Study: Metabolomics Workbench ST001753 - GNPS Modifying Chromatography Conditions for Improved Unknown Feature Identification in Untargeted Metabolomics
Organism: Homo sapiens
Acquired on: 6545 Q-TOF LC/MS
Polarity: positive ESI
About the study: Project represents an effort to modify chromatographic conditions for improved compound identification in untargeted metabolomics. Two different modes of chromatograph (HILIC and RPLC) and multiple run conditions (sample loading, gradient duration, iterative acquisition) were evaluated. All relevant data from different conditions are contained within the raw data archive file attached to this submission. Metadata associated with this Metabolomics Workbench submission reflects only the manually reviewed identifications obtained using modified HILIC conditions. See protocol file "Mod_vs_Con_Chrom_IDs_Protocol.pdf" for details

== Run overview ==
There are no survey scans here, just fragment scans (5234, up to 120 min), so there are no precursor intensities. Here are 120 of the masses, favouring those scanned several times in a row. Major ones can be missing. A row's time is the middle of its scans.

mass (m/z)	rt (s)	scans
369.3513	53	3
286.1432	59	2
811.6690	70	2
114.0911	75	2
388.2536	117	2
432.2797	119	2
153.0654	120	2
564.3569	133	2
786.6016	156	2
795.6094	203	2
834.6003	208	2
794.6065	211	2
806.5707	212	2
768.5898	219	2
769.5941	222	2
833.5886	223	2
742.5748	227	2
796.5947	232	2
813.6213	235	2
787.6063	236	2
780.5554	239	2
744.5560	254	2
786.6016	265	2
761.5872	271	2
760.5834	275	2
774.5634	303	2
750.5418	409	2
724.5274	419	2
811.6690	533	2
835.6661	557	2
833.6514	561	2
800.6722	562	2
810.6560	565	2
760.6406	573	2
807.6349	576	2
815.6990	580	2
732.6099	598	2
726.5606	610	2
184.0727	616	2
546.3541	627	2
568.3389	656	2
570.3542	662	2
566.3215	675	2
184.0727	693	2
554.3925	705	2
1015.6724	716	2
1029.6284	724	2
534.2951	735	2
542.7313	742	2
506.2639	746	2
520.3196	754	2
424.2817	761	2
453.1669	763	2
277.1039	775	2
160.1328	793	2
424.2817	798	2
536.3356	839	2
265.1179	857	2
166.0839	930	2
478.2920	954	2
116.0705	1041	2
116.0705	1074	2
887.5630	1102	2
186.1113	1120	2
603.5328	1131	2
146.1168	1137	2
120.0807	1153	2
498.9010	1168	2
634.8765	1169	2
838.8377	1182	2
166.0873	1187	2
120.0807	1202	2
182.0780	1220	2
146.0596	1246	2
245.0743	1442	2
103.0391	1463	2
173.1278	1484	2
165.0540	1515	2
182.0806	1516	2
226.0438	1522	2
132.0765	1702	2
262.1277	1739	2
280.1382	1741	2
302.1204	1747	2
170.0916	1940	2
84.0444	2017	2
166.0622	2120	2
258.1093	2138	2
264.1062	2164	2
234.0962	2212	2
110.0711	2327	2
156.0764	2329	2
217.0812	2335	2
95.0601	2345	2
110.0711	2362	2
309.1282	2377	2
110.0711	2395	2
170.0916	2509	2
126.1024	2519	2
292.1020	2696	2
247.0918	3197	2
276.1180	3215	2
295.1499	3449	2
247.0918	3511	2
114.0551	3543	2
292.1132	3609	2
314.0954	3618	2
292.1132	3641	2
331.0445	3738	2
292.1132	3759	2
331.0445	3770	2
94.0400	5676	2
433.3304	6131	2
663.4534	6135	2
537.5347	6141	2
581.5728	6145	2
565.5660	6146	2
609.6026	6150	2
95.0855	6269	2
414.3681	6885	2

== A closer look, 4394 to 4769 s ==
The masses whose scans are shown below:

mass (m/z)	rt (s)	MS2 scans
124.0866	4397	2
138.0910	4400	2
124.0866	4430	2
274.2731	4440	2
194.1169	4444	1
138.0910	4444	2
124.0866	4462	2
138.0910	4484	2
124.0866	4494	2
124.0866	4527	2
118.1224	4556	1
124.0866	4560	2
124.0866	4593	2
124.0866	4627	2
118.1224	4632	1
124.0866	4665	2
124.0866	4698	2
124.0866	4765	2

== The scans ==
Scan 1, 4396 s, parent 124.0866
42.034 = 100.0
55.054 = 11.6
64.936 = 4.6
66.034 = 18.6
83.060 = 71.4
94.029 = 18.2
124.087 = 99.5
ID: The ion is C6H10N3+. Confidence 0.98.
Peak assignments: 124.087 C6H10N3+ precursor | 83.060 C4H7N2+ loss of C2H3N | 66.034 C4H4N+ loss of C2H6N2 | 55.054 C4H7+ loss of C2H3N3 | 42.034 C2H4N+ loss of C4H6N2

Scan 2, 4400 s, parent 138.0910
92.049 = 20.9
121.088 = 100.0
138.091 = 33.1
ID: Ion C8H12NO+, likely [M+H]+ of C8H11NO; structure open. Confidence 0.94.
Possible structures (probability): C=C1C=C[N+]2([O-])CCCC12 as [M+H]+ (in silico), p=7% | 2-ethyl-1-hydroxy-6-methylpyridin-1-ium, CCc1cccc(C)[n+]1O as [M]+, p=6% | 1-hydroxy-2-prop-2-enyl-4H-pyridine, C=CCC1=CCC=CN1O as [M+H]+, p=4% | none of these, p=83%
Peak assignments: 138.091 C8H12NO+ precursor | 121.088 C8H11N+• | 92.049 C6H6N+ loss of C2H6O

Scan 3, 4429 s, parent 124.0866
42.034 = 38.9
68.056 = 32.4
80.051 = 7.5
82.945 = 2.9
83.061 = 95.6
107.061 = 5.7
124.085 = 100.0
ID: The ion is C6H10N3+. Confidence 1.00.
Peak assignments: 124.085 C6H10N3+ precursor | 107.061 C6H7N2+ loss of NH3 | 83.061 C4H7N2+ loss of C2H3N | 42.034 C2H4N+ loss of C4H6N2

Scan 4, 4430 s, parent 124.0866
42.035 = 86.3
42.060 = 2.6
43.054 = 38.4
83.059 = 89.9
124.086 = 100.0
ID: The ion is C6H10N3+. Confidence 0.92. Likely class: Organonitrogen compounds.
Peak assignments: 124.086 C6H10N3+ precursor | 83.059 C4H7N2+ loss of C2H3N | 43.054 C3H7+ loss of C3H3N3 | 42.035 C2H4N+ loss of C4H6N2

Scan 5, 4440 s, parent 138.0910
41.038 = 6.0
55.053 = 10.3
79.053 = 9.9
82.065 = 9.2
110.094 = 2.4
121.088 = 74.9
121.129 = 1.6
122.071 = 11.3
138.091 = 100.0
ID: The ion is C8H12NO+. Confidence 1.00.
Possible structures (probability): 1-hydroxy-3,4,5-trimethylpyridin-1-ium, Cc1c[n+](O)cc(C)c1C as [M]+, p=12% | 2,4,6-Trimethylpyridine 1-oxide, Cc1cc(C)[n+]([O-])c(C)c1 as [M+H]+, p=10% | 1-hydroxy-2,4,5-trimethylpyridin-1-ium, Cc1cc(C)[n+](O)cc1C as [M]+, p=7% | 1-hydroxy-2,3,6-trimethylpyridin-1-ium, Cc1ccc(C)[n+](O)c1C as [M]+, p=7% | none of these, p=64%
Peak assignments: 138.091 C8H12NO+ precursor | 121.088 C8H11N+• | 82.065 C5H8N+ loss of C3H4O | 41.038 C3H5+ loss of C5H7NO

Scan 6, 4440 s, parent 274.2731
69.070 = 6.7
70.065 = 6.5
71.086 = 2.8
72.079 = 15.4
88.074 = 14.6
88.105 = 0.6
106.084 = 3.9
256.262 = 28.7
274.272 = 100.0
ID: The ion is C16H36NO2+. Confidence 1.00.
Peak assignments: 274.272 C16H36NO2+ precursor | 256.262 C16H34NO+ loss of H2O | 71.086 C5H11+ | 70.065 C4H8N+ | 69.070 C5H9+

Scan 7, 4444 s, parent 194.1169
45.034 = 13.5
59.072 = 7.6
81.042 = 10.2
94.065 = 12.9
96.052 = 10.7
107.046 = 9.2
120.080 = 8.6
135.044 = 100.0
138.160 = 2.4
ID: Ion C11H16NO2+, likely [M+H]+ of C11H15NO2; structure open. Confidence 0.95.
Possible structures for C11H15NO2 [M+H]+ (probability): 1,3-Benzodioxolylbutanamine, CCC(N)Cc1ccc2c(c1)OCO2, p=7% | CNC(C)Cc1cccc(C(=O)O)c1 (in silico), p=5% | none of these, p=88%
Peak assignments: 135.044 C8H7O2+ loss of C3H9N | 120.080 C8H10N+ loss of C3H6O2 | 94.065 C6H8N+ | 45.034 C2H5O+

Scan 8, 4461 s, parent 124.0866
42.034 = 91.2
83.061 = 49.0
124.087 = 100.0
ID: The ion is C6H10N3+. Confidence 0.98.
Peak assignments: 124.087 C6H10N3+ precursor | 83.061 C4H7N2+ loss of C2H3N | 42.034 C2H4N+ loss of C4H6N2

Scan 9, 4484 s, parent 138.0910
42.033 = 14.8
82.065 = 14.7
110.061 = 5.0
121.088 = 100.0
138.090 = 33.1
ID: Ion C8H12NO+, likely [M+H]+ of C8H11NO; structure open. Confidence 0.92.
Possible structures (probability): C=C1C=C[N+]2([O-])CCCC12 as [M+H]+ (in silico), p=10% | 2-ethyl-1-hydroxy-4-methylpyridin-1-ium, CCc1cc(C)cc[n+]1O as [M]+, p=8% | none of these, p=82%
Peak assignments: 138.090 C8H12NO+ precursor | 121.088 C8H11N+• | 110.061 C6H8NO+ loss of C2H4 | 82.065 C5H8N+ loss of C3H4O | 42.033 C2H4N+ loss of C6H8O

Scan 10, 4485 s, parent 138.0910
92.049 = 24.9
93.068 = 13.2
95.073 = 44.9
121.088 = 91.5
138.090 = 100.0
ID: Ion C8H12NO+, likely [M+H]+ of C8H11NO; structure open. Confidence 0.92.
Possible structures (probability): CC1=CCC(C=NO)=CC1 as [M+H]+, p=37% | 3-ethyl-1-hydroxy-5-methylpyridin-1-ium, CCc1cc(C)c[n+](O)c1 as [M]+, p=4% | none of these, p=59%
Peak assignments: 138.090 C8H12NO+ precursor | 121.088 C8H11N+• | 92.049 C6H6N+ loss of C2H6O

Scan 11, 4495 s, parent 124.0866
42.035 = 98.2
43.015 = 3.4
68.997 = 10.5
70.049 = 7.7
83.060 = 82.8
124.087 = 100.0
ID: The ion is C6H10N3+. Confidence 0.94. Likely class: Organonitrogen compounds.
Peak assignments: 124.087 C6H10N3+ precursor | 83.060 C4H7N2+ loss of C2H3N | 42.035 C2H4N+ loss of C4H6N2

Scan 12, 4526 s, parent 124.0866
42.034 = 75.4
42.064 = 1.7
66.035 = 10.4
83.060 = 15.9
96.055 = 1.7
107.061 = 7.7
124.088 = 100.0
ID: Ion C6H10N3+, likely [M+H]+ of C6H9N3; structure open. Confidence 0.99.
Possible structures for C6H9N3 [M+H]+ (probability): 2,4,6-trimethyl-1,3,5-triazine, Cc1nc(C)nc(C)n1, p=11% | Cyanomethine, Cc1cc(N)nc(C)n1, p=9% | 2,5-dimethylpyrimidin-4-amine, Cc1ncc(C)c(N)n1, p=3% | none of these, p=77%
Peak assignments: 124.088 C6H10N3+ precursor | 83.060 C4H7N2+ loss of C2H3N | 42.034 C2H4N+ loss of C4H6N2

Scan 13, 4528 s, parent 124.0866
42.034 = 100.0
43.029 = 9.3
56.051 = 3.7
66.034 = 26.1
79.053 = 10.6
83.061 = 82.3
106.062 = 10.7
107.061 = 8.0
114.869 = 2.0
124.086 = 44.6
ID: The ion is C6H10N3+. Confidence 1.00.
Peak assignments: 124.086 C6H10N3+ precursor | 107.061 C6H7N2+ loss of NH3 | 83.061 C4H7N2+ loss of C2H3N | 66.034 C4H4N+ loss of C2H6N2 | 42.034 C2H4N+ loss of C4H6N2

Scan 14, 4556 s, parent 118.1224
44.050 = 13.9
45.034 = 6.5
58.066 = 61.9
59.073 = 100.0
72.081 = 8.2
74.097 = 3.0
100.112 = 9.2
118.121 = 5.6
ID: The ion is C6H16NO+. Confidence 1.00. Likely class: Organonitrogen compounds.
Peak assignments: 118.121 C6H16NO+ precursor | 100.112 C6H14N+ loss of H2O | 72.081 C4H10N+ loss of C2H6O | 58.066 C3H8N+ loss of C3H8O | 45.034 C2H5O+ loss of C4H11N | 44.050 C2H6N+ loss of C4H10O

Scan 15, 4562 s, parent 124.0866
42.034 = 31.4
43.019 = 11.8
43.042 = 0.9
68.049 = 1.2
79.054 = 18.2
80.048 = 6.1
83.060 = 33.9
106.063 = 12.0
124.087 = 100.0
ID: The ion is C6H10N3+. Confidence 1.00.
Peak assignments: 124.087 C6H10N3+ precursor | 83.060 C4H7N2+ loss of C2H3N | 42.034 C2H4N+ loss of C4H6N2

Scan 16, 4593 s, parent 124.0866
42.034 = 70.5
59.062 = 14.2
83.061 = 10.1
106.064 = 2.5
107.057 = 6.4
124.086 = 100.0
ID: Ion C6H10N3+, likely [M+H]+ of C6H9N3; structure open. Confidence 0.97.
Possible structures for C6H9N3 [M+H]+ (probability): 2,4,6-trimethyl-1,3,5-triazine, Cc1nc(C)nc(C)n1, p=11% | Cyanomethine, Cc1cc(N)nc(C)n1, p=9% | 2,5-dimethylpyrimidin-4-amine, Cc1ncc(C)c(N)n1, p=3% | none of these, p=77%
Peak assignments: 124.086 C6H10N3+ precursor | 83.061 C4H7N2+ loss of C2H3N | 42.034 C2H4N+ loss of C4H6N2

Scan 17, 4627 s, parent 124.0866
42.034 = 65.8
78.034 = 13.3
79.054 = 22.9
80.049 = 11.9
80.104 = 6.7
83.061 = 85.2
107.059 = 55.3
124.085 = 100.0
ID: The ion is C6H10N3+. Confidence 1.00.
Peak assignments: 124.085 C6H10N3+ precursor | 83.061 C4H7N2+ loss of C2H3N | 80.049 C5H6N+ loss of CH4N2 | 78.034 C5H4N+ loss of CH6N2 | 42.034 C2H4N+ loss of C4H6N2

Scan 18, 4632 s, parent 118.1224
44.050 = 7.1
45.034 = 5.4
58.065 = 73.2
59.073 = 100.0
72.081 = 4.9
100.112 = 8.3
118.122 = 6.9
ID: The ion is C6H16NO+. Confidence 1.00. Likely class: Organonitrogen compounds.
Peak assignments: 118.122 C6H16NO+ precursor | 100.112 C6H14N+ loss of H2O | 72.081 C4H10N+ loss of C2H6O | 58.065 C3H8N+ loss of C3H8O | 45.034 C2H5O+ loss of C4H11N | 44.050 C2H6N+ loss of C4H10O

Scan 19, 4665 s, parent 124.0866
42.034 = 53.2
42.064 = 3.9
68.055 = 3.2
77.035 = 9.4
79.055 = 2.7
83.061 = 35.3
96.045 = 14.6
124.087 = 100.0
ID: The ion is C6H10N3+. Confidence 0.98.
Peak assignments: 124.087 C6H10N3+ precursor | 83.061 C4H7N2+ loss of C2H3N | 42.034 C2H4N+ loss of C4H6N2

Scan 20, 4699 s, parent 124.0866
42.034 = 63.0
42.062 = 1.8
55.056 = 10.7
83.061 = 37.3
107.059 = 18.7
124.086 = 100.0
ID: The ion is C6H10N3+. Confidence 1.00.
Peak assignments: 124.086 C6H10N3+ precursor | 107.059 C6H7N2+ loss of NH3 | 83.061 C4H7N2+ loss of C2H3N | 42.034 C2H4N+ loss of C4H6N2

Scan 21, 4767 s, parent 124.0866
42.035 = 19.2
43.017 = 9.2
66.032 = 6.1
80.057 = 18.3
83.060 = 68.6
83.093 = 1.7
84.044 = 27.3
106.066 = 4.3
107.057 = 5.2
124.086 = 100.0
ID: The ion is C6H10N3+. Confidence 1.00. Likely class: Organonitrogen compounds.
Peak assignments: 124.086 C6H10N3+ precursor | 83.060 C4H7N2+ loss of C2H3N

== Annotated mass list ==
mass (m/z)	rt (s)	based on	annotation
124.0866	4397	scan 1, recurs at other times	C6H10N3+ (perhaps background, or a peak's tail)
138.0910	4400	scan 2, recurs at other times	probably C8H11NO [M+H]+ (perhaps background, or a peak's tail)
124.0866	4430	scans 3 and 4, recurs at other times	C6H10N3+ (perhaps background, or a peak's tail)
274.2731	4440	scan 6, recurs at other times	C16H36NO2+ (perhaps background, or a peak's tail)
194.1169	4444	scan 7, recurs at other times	probably C11H15NO2 [M+H]+ (perhaps background, or a peak's tail)
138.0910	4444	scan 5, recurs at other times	C8H12NO+ (perhaps background, or a peak's tail)
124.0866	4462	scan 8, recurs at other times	C6H10N3+ (perhaps background, or a peak's tail)
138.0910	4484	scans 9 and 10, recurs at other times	probably C8H11NO [M+H]+ (perhaps background, or a peak's tail)
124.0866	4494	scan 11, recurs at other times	C6H10N3+ (perhaps background, or a peak's tail)
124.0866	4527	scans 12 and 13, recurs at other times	probably C6H9N3 [M+H]+ (perhaps background, or a peak's tail)
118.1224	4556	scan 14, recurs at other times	C6H16NO+ (perhaps background, or a peak's tail)
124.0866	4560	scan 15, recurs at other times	C6H10N3+ (perhaps background, or a peak's tail)
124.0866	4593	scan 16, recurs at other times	probably C6H9N3 [M+H]+ (perhaps background, or a peak's tail)
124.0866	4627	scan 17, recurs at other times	C6H10N3+ (perhaps background, or a peak's tail)
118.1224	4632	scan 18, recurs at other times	C6H16NO+ (perhaps background, or a peak's tail)
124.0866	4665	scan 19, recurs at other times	C6H10N3+ (perhaps background, or a peak's tail)
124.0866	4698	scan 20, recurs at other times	C6H10N3+ (perhaps background, or a peak's tail)
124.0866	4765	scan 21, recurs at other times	C6H10N3+ (perhaps background, or a peak's tail)